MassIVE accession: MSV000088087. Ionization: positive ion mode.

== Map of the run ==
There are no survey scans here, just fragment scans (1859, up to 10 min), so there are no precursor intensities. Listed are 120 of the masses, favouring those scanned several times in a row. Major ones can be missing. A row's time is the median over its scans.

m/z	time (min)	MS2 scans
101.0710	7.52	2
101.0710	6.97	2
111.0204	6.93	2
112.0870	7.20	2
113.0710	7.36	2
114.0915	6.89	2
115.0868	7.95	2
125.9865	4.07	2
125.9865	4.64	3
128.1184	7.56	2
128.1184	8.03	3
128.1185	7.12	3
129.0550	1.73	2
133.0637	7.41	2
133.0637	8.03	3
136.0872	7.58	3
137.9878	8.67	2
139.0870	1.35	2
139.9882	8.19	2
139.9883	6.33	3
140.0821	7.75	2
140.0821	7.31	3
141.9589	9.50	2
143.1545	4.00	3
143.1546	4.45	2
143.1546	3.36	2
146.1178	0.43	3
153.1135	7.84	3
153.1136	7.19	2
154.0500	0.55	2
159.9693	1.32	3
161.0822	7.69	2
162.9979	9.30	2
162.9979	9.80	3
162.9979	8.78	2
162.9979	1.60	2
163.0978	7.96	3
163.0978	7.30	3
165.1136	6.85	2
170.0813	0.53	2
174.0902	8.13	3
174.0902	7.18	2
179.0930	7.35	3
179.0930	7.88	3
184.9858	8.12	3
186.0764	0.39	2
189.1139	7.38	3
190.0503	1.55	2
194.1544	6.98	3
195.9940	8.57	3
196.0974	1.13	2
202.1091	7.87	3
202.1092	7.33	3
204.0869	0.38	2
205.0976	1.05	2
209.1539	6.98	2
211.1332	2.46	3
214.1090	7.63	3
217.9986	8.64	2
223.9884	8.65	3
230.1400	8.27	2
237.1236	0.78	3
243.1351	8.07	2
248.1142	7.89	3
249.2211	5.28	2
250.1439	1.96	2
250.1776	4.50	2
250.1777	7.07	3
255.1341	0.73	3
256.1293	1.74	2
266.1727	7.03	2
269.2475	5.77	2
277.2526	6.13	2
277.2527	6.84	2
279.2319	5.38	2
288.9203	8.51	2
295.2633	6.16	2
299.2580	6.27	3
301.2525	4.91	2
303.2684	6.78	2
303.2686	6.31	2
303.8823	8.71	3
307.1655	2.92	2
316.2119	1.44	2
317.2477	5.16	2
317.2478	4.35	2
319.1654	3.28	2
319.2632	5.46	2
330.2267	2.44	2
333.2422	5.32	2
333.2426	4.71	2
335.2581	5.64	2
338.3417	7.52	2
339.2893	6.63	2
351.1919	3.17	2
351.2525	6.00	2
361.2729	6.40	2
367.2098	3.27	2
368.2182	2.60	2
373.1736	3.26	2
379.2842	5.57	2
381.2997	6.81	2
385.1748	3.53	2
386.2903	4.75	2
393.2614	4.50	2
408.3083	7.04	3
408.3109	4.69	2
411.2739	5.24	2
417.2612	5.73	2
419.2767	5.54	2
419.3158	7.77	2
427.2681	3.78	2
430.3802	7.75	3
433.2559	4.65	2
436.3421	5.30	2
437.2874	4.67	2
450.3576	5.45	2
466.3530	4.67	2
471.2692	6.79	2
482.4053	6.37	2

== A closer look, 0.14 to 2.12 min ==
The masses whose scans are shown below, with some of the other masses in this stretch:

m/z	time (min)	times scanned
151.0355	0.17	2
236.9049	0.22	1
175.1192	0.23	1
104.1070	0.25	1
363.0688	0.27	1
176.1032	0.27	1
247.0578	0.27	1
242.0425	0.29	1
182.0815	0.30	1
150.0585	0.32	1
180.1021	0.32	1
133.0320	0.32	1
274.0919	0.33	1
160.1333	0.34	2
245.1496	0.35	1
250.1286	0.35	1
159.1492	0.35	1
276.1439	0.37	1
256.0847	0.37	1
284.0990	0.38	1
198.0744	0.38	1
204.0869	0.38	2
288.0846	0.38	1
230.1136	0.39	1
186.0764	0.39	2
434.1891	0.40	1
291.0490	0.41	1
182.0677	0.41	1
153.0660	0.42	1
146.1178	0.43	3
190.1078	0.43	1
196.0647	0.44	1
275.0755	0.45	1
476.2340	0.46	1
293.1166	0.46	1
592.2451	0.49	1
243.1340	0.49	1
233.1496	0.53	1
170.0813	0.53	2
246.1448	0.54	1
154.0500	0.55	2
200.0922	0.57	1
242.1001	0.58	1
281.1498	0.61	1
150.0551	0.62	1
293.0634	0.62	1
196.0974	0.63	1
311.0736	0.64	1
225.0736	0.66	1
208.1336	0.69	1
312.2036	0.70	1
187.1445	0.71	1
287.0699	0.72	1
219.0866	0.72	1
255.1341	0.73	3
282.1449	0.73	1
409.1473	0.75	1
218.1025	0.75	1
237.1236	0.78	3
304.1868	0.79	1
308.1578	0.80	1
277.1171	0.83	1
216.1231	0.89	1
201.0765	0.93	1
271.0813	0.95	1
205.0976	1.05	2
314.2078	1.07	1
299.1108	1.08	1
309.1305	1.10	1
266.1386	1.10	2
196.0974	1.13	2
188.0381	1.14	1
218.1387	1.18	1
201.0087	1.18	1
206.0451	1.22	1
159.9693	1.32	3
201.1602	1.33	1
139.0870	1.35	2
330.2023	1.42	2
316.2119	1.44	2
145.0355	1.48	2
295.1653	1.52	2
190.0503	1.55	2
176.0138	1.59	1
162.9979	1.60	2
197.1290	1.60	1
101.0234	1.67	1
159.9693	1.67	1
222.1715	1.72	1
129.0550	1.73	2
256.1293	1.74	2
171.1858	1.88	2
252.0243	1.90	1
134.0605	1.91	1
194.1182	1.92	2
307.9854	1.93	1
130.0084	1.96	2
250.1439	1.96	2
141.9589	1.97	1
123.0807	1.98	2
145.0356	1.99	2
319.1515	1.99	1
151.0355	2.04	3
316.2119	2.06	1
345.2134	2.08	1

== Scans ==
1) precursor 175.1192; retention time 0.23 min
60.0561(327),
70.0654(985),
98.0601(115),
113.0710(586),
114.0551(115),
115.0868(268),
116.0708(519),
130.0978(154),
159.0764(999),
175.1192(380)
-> Best structure, with high confidence: Arginine, NC(N)=NCCCC(N)C(=O)O (C6H14N4O2, [M+H]+). Class: Carboxylic acids and derivatives.
Ranked candidates for C6H14N4O2 [M+H]+:
91% Arginine, NC(N)=NCCCC(N)C(=O)O
9% not listed
Peak formulas, by exact mass:
70.0654: C4H8N+
98.0601: C5H8NO+ (loss of CH7N3O)
113.0710: C5H9N2O+ (loss of CH6N2O)
114.0551: C5H8NO2+ (loss of CH7N3)
115.0868: C5H11N2O+ (loss of CH4N2O)
116.0708: C5H10NO2+ (piece *CCCC(N)C(=O)O)
130.0978: C5H12N3O+ (loss of CH3NO)
175.1192: C6H15N4O2+ precursor

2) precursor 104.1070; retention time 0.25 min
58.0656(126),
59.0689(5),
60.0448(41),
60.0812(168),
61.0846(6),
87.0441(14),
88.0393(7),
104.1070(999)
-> [M]+ of C5H14NO, probably Choline, C[N+](C)(C)CCO. Class: Organonitrogen compounds.
Ranked candidates for C5H14NO [M]+:
84% Choline, C[N+](C)(C)CCO
16% not listed
Peak formulas, by exact mass:
58.0656: C3H8N+ dimethyliminium
60.0448: C2H6NO+ (loss of C3H8)
60.0812: C3H10N+ protonated trimethylamine
104.1070: C5H14NO+ precursor

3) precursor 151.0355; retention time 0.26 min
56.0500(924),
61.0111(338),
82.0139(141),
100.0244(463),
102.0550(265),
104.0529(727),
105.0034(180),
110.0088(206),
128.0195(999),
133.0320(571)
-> Probably not a sample metabolite as such: magnesium adduct ion, MgC5H7N2O2+. This scan alone may not settle the call.

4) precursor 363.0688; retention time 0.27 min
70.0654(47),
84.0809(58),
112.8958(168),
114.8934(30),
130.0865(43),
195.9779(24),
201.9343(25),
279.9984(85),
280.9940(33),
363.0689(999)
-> By mass alone: 130.0865 C6H12NO2+, 84.0809 C5H10N+, 70.0654 C4H8N+.

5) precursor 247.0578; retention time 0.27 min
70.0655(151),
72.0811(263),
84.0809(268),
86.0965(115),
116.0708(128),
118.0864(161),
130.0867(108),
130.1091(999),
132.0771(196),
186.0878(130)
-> By mass alone: 130.0867 C6H12NO2+, 118.0864 C5H12NO2+, 116.0708 C5H10NO2+, 86.0965 C5H12N+, 84.0809 C5H10N+, 72.0811 C4H10N+, 70.0655 C4H8N+.

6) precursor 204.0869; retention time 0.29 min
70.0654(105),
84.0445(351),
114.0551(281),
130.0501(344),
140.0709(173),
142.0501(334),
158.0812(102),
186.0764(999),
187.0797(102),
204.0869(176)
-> Likely formula C8H13NO5 ([M+H]+, ion C8H14NO5+). Class: Carboxylic acids and derivatives.
Peak formulas, by exact mass:
70.0654: C4H8N+
84.0445: C4H6NO+
114.0551: C5H8NO2+ (loss of C3H6O3)
130.0501: C5H8NO3+ (loss of C3H6O2)
140.0709: C7H10NO2+ (loss of CH2O2 + H2O)
142.0501: C6H8NO3+ (loss of C2H6O2)
158.0812: C7H12NO3+ (loss of CH2O2)
186.0764: C8H12NO4+ (loss of H2O)
204.0869: C8H14NO5+ precursor

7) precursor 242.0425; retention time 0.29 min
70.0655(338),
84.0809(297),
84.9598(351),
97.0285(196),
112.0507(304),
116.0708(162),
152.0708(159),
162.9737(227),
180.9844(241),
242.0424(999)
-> Likely formula C8H13NO5 ([M+K]+, ion C8H13KNO5+). This ion alone may not settle the call.
Peak formulas, by exact mass:
70.0655: C4H8N+
84.0809: C5H10N+
97.0285: C5H5O2+
116.0708: C5H10NO2+
152.0708: C8H10NO2+
242.0424: C8H13KNO5+ precursor

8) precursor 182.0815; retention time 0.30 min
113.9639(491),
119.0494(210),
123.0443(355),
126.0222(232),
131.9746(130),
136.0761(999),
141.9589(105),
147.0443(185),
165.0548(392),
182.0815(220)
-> Mass differences fit NH3 to 165.0548, H2O + NH3 to 147.0443, CH2O2 to 136.0761. By mass alone: 136.0761 C8H10NO+, 123.0443 C7H7O2+.

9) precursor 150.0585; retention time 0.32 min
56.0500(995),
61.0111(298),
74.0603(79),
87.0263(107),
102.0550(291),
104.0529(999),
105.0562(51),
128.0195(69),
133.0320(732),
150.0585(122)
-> [M+H]+, C5H11NO2S, CSCCC(N)C(=O)O, Methionine [level 2]. Class: Organic acids and derivatives / Carboxylic acids and derivatives.
Peak formulas, by exact mass:
56.0500: C3H6N+ (loss of C2H6O2S)
61.0111: C2H5S+ (loss of C3H7NO2)
74.0603: C3H8NO+ (loss of C2H4OS)
87.0263: C4H7S+ (loss of CH5NO2)
102.0550: C4H8NO2+ (loss of CH4S)
104.0529: C4H10NS+ (loss of CH2O2)
133.0320: C5H9O2S+ (loss of NH3)
150.0585: C5H12NO2S+ precursor

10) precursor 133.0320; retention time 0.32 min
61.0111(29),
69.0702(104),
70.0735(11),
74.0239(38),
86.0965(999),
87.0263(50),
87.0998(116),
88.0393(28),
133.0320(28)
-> Comes out with scan 9, and together they fit one molecule, C5H11NO2S, as [M+H]+ there and [M+H-NH3]+ here. From this scan alone: By mass alone: 69.0702 C5H9+.

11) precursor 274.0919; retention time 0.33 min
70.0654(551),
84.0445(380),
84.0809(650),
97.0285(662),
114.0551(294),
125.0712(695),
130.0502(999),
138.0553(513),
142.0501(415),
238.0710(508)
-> Ion formula probably C11H16NO7+.
Peak formulas, by exact mass:
70.0654: C4H8N+
84.0445: C4H6NO+
84.0809: C5H10N+
97.0285: C5H5O2+
114.0551: C5H8NO2+
130.0502: C5H8NO3+
138.0553: C7H8NO2+
142.0501: C6H8NO3+
238.0710: C11H12NO5+ (loss of 2 H2O)

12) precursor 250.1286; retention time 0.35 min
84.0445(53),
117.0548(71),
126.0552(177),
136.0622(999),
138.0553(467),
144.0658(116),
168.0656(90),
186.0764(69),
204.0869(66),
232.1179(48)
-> Likely formula C10H19NO6 ([M+H]+, ion C10H20NO6+). Some main peaks are unassigned, so the spectrum may be mixed.

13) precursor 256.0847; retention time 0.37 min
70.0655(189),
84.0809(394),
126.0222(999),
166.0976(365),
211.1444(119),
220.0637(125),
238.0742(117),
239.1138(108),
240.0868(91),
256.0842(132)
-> Tentatively CC(C)(CO)C(O)C(=O)NCCS(=O)(=O)O (C8H17NO6S, [M+H]+). Class: Fatty Acyls.
Ranked candidates for C8H17NO6S [M+H]+:
53% CC(C)(CO)C(O)C(=O)NCCS(=O)(=O)O
47% not listed
Peak formulas, by exact mass:
70.0655: C4H8N+
84.0809: C5H10N+
126.0222: C2H8NO3S+
220.0637: C8H14NO4S+ (loss of 2 H2O)
238.0742: C8H16NO5S+ (loss of H2O)
256.0842: C8H18NO6S+ precursor

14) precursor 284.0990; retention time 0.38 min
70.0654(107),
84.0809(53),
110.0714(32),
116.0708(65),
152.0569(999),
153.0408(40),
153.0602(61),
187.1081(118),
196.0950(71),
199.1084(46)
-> Tentatively Guanosine, Nc1nc2c(ncn2C2OC(CO)C(O)C2O)c(=O)[nH]1 (C10H13N5O5, [M+H]+). Class: Purine nucleosides.
Ranked candidates for C10H13N5O5 [M+H]+:
64% Guanosine, Nc1nc2c(ncn2C2OC(CO)C(O)C2O)c(=O)[nH]1
36% not listed
Peak formulas, by exact mass:
70.0654: C4H8N+
84.0809: C5H10N+
116.0708: C5H10NO2+
152.0569: C5H6N5O+
153.0408: C5H5N4O2+

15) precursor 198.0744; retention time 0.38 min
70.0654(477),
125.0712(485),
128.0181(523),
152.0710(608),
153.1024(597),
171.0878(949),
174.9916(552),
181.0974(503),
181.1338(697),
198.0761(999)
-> By mass alone: 125.0712 C6H9N2O+, 70.0654 C4H8N+.

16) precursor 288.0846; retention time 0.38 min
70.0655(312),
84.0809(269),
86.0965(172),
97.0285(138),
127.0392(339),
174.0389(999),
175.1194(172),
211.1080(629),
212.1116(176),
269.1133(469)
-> Appears at about the same time as scan 12, and the two masses fit one molecule, C10H19NO6, as [M+H]+ there and [M+K]+ here. Without that clue: Ion formula probably C13H15NNaO5+. This ion alone may not settle the call.

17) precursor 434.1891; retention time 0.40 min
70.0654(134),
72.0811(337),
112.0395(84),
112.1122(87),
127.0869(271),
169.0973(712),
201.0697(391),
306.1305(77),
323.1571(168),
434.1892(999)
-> Likely formula C17H31N5O4S2 ([M+H]+, ion C17H32N5O4S2+).
Peak formulas, by exact mass:
70.0654: C4H8N+
72.0811: C4H10N+
112.0395: C5H6NO2+
112.1122: C7H14N+
127.0869: C6H11N2O+
169.0973: C8H13N2O2+
306.1305: C12H24N3O2S2+
323.1571: C12H27N4O2S2+
434.1892: C17H32N5O4S2+ precursor

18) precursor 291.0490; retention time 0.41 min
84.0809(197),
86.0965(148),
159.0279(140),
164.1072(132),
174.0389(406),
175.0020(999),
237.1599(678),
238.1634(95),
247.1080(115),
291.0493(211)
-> By mass alone: 86.0965 C5H12N+, 84.0809 C5H10N+.

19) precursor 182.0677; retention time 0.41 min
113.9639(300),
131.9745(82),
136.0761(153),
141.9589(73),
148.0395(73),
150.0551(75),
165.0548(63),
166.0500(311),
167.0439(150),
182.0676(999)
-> Ion formula probably C6H8N5O2+. This scan alone may not settle the call.

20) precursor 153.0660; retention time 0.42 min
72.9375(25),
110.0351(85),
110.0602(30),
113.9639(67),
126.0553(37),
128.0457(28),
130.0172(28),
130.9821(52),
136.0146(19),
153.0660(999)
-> Likely formula C7H8N2O2 ([M+H]+, ion C7H9N2O2+).

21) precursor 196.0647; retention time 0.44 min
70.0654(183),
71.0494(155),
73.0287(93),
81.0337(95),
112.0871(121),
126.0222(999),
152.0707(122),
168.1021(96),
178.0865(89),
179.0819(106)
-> By mass alone: 73.0287 C3H5O2+, 71.0494 C4H7O+, 70.0654 C4H8N+.

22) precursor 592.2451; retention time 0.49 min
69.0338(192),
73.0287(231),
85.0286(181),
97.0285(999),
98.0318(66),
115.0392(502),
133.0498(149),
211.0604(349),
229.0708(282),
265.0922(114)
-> Ion formula probably C22H42NO17+.
Peak formulas, by exact mass:
69.0338: C4H5O+
73.0287: C3H5O2+
85.0286: C4H5O2+
97.0285: C5H5O2+
115.0392: C5H7O3+
133.0498: C5H9O4+
211.0604: C10H11O5+
229.0708: C10H13O6+
265.0922: C10H17O8+

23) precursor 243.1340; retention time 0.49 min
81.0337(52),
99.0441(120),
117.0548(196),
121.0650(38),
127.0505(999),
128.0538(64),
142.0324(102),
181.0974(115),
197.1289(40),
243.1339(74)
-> Likely formula C11H18N2O4 ([M+H]+, ion C11H19N2O4+).
Ranked candidates for C11H18N2O4 [M+H]+:
11% CC1=CN(C2CC(O)C(CO)O2)C(=O)NC1C
89% not listed
Peak formulas, by exact mass:
81.0337: C5H5O+
99.0441: C5H7O2+
117.0548: C5H9O3+
127.0505: C5H7N2O2+
181.0974: C9H13N2O2+ (loss of C2H6O2)
243.1339: C11H19N2O4+ precursor

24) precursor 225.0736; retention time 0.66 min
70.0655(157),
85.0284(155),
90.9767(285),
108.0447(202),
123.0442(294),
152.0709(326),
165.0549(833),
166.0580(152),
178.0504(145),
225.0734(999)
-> By mass alone: 152.0709 C8H10NO2+, 108.0447 C6H6NO+, 85.0284 C4H5O2+, 70.0655 C4H8N+.

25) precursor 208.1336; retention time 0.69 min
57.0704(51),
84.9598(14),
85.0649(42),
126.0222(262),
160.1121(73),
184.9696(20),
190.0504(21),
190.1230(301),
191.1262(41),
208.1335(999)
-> Ion formula probably C12H18NO2+.
Peak formulas, by exact mass:
57.0704: C4H9+
85.0649: C5H9O+
160.1121: C11H14N+ (loss of CH4O2)
190.1230: C12H16NO+ (loss of H2O)
208.1335: C12H18NO2+ precursor

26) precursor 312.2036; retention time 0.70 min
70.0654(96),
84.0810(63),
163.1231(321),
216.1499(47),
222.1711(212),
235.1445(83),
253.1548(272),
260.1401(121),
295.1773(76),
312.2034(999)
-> Formula candidates: C14H26N5O3+ 0.70. The first would be C14H25N5O3 as [M+H]+. If C14H26N5O3+: peaks explained: 295.1773 C14H23N4O3+, 253.1548 C13H21N2O3+, 235.1445 C13H19N2O2+, 222.1711 C11H20N5+, 216.1499 C13H18N3+, 163.1231 C10H15N2+, 84.0810 C5H10N+, 70.0654 C4H8N+. Mass differences fit NH3 to 295.1773.

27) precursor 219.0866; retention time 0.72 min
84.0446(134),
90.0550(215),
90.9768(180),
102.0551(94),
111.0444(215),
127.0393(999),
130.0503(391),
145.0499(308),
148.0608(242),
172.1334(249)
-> Ion formula probably C9H15O6+.
Peak formulas, by exact mass:
111.0444: C6H7O2+
127.0393: C6H7O3+ (loss of C3H8O3)
145.0499: C6H9O4+ (loss of C3H6O2)

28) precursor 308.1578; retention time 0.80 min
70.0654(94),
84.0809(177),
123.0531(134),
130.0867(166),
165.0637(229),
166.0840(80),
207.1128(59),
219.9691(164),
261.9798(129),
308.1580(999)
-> Likely formula C13H23N3O4 ([M+Na]+, ion C13H23N3NaO4+). This ion alone may not settle the call.
Peak formulas, by exact mass:
70.0654: C4H8N+
84.0809: C5H10N+
123.0531: C4H8N2NaO+
130.0867: C6H12NO2+
165.0637: C6H10N2NaO2+
166.0840: C7H13NNaO2+
207.1128: C11H15N2O2+
308.1580: C13H23N3NaO4+ precursor

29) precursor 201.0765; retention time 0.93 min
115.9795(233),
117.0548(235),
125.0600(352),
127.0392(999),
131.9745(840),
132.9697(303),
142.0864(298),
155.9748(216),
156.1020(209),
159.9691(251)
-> By mass alone: 127.0392 C6H7O3+, 125.0600 C7H9O2+, 117.0548 C5H9O3+.

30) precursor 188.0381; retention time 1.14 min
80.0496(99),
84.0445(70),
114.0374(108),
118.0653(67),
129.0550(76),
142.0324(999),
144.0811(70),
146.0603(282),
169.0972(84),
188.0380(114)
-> Tentatively O=C(O)C1CSC2CCC(=O)N21 (C7H9NO3S, [M+H]+).
Ranked candidates for C7H9NO3S [M+H]+:
56% O=C(O)C1CSC2CCC(=O)N21
44% not listed
Peak formulas, by exact mass:
80.0496: C5H6N+
84.0445: C4H6NO+
114.0374: C5H8NS+ (loss of C2H2O3)
129.0550: C6H9O3+ (loss of CHNS)
142.0324: C6H8NOS+ (loss of CH2O2)
188.0380: C7H10NO3S+ precursor

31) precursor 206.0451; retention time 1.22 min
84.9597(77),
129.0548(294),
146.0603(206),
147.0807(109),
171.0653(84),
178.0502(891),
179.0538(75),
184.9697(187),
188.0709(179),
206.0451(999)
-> [M+H]+ of C10H7NO4, probably xanthurenic acid, O=C(O)c1cc(O)c2cccc(O)c2n1. Class: Quinolines and derivatives. This scan alone may not settle the call.
Ranked candidates for C10H7NO4 [M+H]+:
70% xanthurenic acid, O=C(O)c1cc(O)c2cccc(O)c2n1
30% not listed
Peak formulas, by exact mass:
178.0502: C9H8NO3+ (loss of CO)
206.0451: C10H8NO4+ precursor

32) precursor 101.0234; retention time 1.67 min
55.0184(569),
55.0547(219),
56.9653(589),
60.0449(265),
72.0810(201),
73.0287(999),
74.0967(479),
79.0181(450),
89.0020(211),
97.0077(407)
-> Composition C4H5O3+; not identified further. Some main peaks are unassigned, so the spectrum may be mixed.

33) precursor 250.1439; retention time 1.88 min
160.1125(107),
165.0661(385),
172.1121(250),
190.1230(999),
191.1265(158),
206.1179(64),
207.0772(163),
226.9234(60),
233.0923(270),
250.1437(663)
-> Ion formula probably C14H20NO3+.
Peak formulas, by exact mass:
160.1125: C11H14N+ (loss of C3H6O3)
172.1121: C12H14N+ (loss of C2H6O3)
190.1230: C12H16NO+ (loss of C2H4O2)
206.1179: C12H16NO2+ (loss of C2H4O)
250.1437: C14H20NO3+ precursor

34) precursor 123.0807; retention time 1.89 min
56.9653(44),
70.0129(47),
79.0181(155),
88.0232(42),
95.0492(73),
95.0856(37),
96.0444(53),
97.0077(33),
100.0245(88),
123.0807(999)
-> Likely formula C8H10O ([M+H]+, ion C8H11O+).

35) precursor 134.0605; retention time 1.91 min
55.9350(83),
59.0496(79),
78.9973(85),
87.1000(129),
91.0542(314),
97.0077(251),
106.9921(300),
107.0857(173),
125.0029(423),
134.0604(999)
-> Composition C8H8NO+; not identified further. Possibly formed in the source.

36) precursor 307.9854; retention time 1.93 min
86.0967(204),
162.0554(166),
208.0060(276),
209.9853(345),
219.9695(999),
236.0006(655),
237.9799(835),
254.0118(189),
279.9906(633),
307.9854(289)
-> Probably not a sample metabolite as such: iron adduct ion, FeC11H10NO6+.

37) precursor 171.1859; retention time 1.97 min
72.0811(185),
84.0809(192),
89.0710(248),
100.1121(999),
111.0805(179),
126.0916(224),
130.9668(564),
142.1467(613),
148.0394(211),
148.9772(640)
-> Composition C10H23N2+; not identified further. This scan alone may not settle the call. Some main peaks are unassigned, so the spectrum may be mixed.

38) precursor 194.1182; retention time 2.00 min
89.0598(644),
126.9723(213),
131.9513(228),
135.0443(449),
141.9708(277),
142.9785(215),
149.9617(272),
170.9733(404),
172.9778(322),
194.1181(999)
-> Mass differences fit C3H9N to 135.0443. By mass alone: 89.0598 C4H9O2+.

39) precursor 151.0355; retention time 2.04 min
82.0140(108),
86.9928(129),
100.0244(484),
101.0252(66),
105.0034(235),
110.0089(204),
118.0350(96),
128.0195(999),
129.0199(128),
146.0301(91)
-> Probably not a sample metabolite as such: magnesium adduct ion, MgC5H7N2O2+.

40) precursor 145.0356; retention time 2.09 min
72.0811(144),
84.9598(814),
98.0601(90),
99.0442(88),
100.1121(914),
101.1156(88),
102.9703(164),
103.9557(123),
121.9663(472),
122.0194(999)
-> By mass alone: 99.0442 C5H7O2+.

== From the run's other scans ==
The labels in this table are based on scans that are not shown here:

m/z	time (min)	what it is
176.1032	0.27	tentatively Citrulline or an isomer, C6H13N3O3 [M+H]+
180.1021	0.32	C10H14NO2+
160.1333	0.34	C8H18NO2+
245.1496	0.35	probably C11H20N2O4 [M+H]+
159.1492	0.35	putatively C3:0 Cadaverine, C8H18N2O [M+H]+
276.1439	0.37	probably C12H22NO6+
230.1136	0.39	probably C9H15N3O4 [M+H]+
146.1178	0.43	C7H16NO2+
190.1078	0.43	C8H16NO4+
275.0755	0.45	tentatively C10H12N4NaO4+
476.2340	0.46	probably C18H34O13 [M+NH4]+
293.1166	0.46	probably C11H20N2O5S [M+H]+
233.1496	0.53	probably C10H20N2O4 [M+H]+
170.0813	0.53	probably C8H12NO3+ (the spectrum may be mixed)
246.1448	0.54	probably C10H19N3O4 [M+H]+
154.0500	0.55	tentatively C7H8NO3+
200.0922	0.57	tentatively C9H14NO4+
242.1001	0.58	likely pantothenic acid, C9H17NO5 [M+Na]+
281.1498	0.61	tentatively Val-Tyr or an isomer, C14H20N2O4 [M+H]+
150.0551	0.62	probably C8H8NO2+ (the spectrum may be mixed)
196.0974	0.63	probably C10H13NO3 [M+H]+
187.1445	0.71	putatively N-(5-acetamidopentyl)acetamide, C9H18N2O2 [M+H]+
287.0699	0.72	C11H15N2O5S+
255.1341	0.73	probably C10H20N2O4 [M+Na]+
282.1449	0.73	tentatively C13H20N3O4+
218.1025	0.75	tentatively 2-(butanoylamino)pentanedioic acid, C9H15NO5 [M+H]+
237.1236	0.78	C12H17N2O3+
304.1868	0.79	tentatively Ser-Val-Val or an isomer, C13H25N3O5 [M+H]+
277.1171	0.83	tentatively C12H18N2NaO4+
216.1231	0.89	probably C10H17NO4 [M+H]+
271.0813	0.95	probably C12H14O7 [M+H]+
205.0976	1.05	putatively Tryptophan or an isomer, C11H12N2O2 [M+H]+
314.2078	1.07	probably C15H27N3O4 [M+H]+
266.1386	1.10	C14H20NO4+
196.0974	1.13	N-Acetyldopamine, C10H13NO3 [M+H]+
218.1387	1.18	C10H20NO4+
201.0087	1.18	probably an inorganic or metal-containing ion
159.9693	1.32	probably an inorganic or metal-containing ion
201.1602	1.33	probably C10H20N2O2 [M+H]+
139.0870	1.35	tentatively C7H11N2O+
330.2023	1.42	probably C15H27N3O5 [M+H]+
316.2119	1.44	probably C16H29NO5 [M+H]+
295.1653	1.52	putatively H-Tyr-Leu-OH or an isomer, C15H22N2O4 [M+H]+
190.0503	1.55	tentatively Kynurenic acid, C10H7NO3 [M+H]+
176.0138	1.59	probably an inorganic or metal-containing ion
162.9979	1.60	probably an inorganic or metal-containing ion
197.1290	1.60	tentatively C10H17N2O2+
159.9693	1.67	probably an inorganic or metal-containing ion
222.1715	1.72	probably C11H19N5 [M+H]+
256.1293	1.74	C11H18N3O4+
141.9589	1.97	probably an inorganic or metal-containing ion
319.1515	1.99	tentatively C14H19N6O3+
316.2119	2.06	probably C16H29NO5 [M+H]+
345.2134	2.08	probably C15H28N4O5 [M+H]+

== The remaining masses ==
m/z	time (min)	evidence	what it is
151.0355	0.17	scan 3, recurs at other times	probably a magnesium adduct ion (perhaps background, or a peak's tail)
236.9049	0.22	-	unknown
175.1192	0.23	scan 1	Arginine, C6H14N4O2 [M+H]+
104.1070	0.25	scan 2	likely Choline, C5H14NO [M]+
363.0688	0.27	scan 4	unknown
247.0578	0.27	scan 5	unknown
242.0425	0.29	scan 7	probably C8H13NO5 [M+K]+
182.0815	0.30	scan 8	unknown
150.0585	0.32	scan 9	putatively Methionine, C5H11NO2S [M+H]+
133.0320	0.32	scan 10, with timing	probably [M+H-NH3]+ of the molecule that gives 150.0585 (putatively Methionine)
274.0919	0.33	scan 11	tentatively C11H16NO7+
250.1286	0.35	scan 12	probably C10H19NO6 [M+H]+ (the spectrum may be mixed)
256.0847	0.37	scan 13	tentatively CC(C)(CO)C(O)C(=O)NCCS(=O)(=O)O, C8H17NO6S [M+H]+
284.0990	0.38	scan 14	tentatively Guanosine, C10H13N5O5 [M+H]+
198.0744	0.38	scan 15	unknown
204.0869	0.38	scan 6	probably C8H13NO5 [M+H]+
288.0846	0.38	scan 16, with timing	tentatively C13H15NNaO5+, though it may just be [M+K]+ of the molecule that gives 250.1286 (C10H19NO6)
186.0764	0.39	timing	probably [M+H-H2O]+ of the molecule that gives 204.0869 (C8H13NO5)
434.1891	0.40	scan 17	probably C17H31N5O4S2 [M+H]+
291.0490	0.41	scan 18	unknown
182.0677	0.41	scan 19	tentatively C6H8N5O2+
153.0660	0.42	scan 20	probably C7H8N2O2 [M+H]+
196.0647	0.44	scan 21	unknown
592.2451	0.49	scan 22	tentatively C22H42NO17+
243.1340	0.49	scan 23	probably C11H18N2O4 [M+H]+
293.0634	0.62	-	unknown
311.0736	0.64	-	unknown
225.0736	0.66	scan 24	unknown
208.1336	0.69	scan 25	tentatively C12H18NO2+
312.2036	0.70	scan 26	unknown
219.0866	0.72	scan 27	tentatively C9H15O6+
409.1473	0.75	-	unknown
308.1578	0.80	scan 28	probably C13H23N3O4 [M+Na]+
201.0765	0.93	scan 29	unknown
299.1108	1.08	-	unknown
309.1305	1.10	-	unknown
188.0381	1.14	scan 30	tentatively O=C(O)C1CSC2CCC(=O)N21, C7H9NO3S [M+H]+
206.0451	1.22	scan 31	likely xanthurenic acid, C10H7NO4 [M+H]+
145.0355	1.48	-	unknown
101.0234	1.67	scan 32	probably C4H5O3+ (the spectrum may be mixed)
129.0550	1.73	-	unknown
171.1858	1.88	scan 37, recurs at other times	probably C10H23N2+ (the spectrum may be mixed) (perhaps background, or a peak's tail)
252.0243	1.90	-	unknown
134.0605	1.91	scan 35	probably C8H8NO+
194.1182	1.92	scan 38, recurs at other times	unknown (perhaps background, or a peak's tail)
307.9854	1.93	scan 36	probably an iron adduct ion
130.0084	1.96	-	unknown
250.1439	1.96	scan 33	tentatively C14H20NO3+
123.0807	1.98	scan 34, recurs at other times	probably C8H10O [M+H]+ (perhaps background, or a peak's tail)
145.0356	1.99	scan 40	unknown
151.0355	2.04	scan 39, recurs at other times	probably a magnesium adduct ion (perhaps background, or a peak's tail)

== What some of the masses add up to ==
- At 0.32 min, 2 masses probably come from one molecule, putatively Methionine (C5H11NO2S): 150.0585 [M+H]+ and 133.0320 [M+H-NH3]+.
- At 0.38 min, 2 masses probably come from one molecule, C8H13NO5: 204.0869 [M+H]+ and 186.0764 [M+H-H2O]+.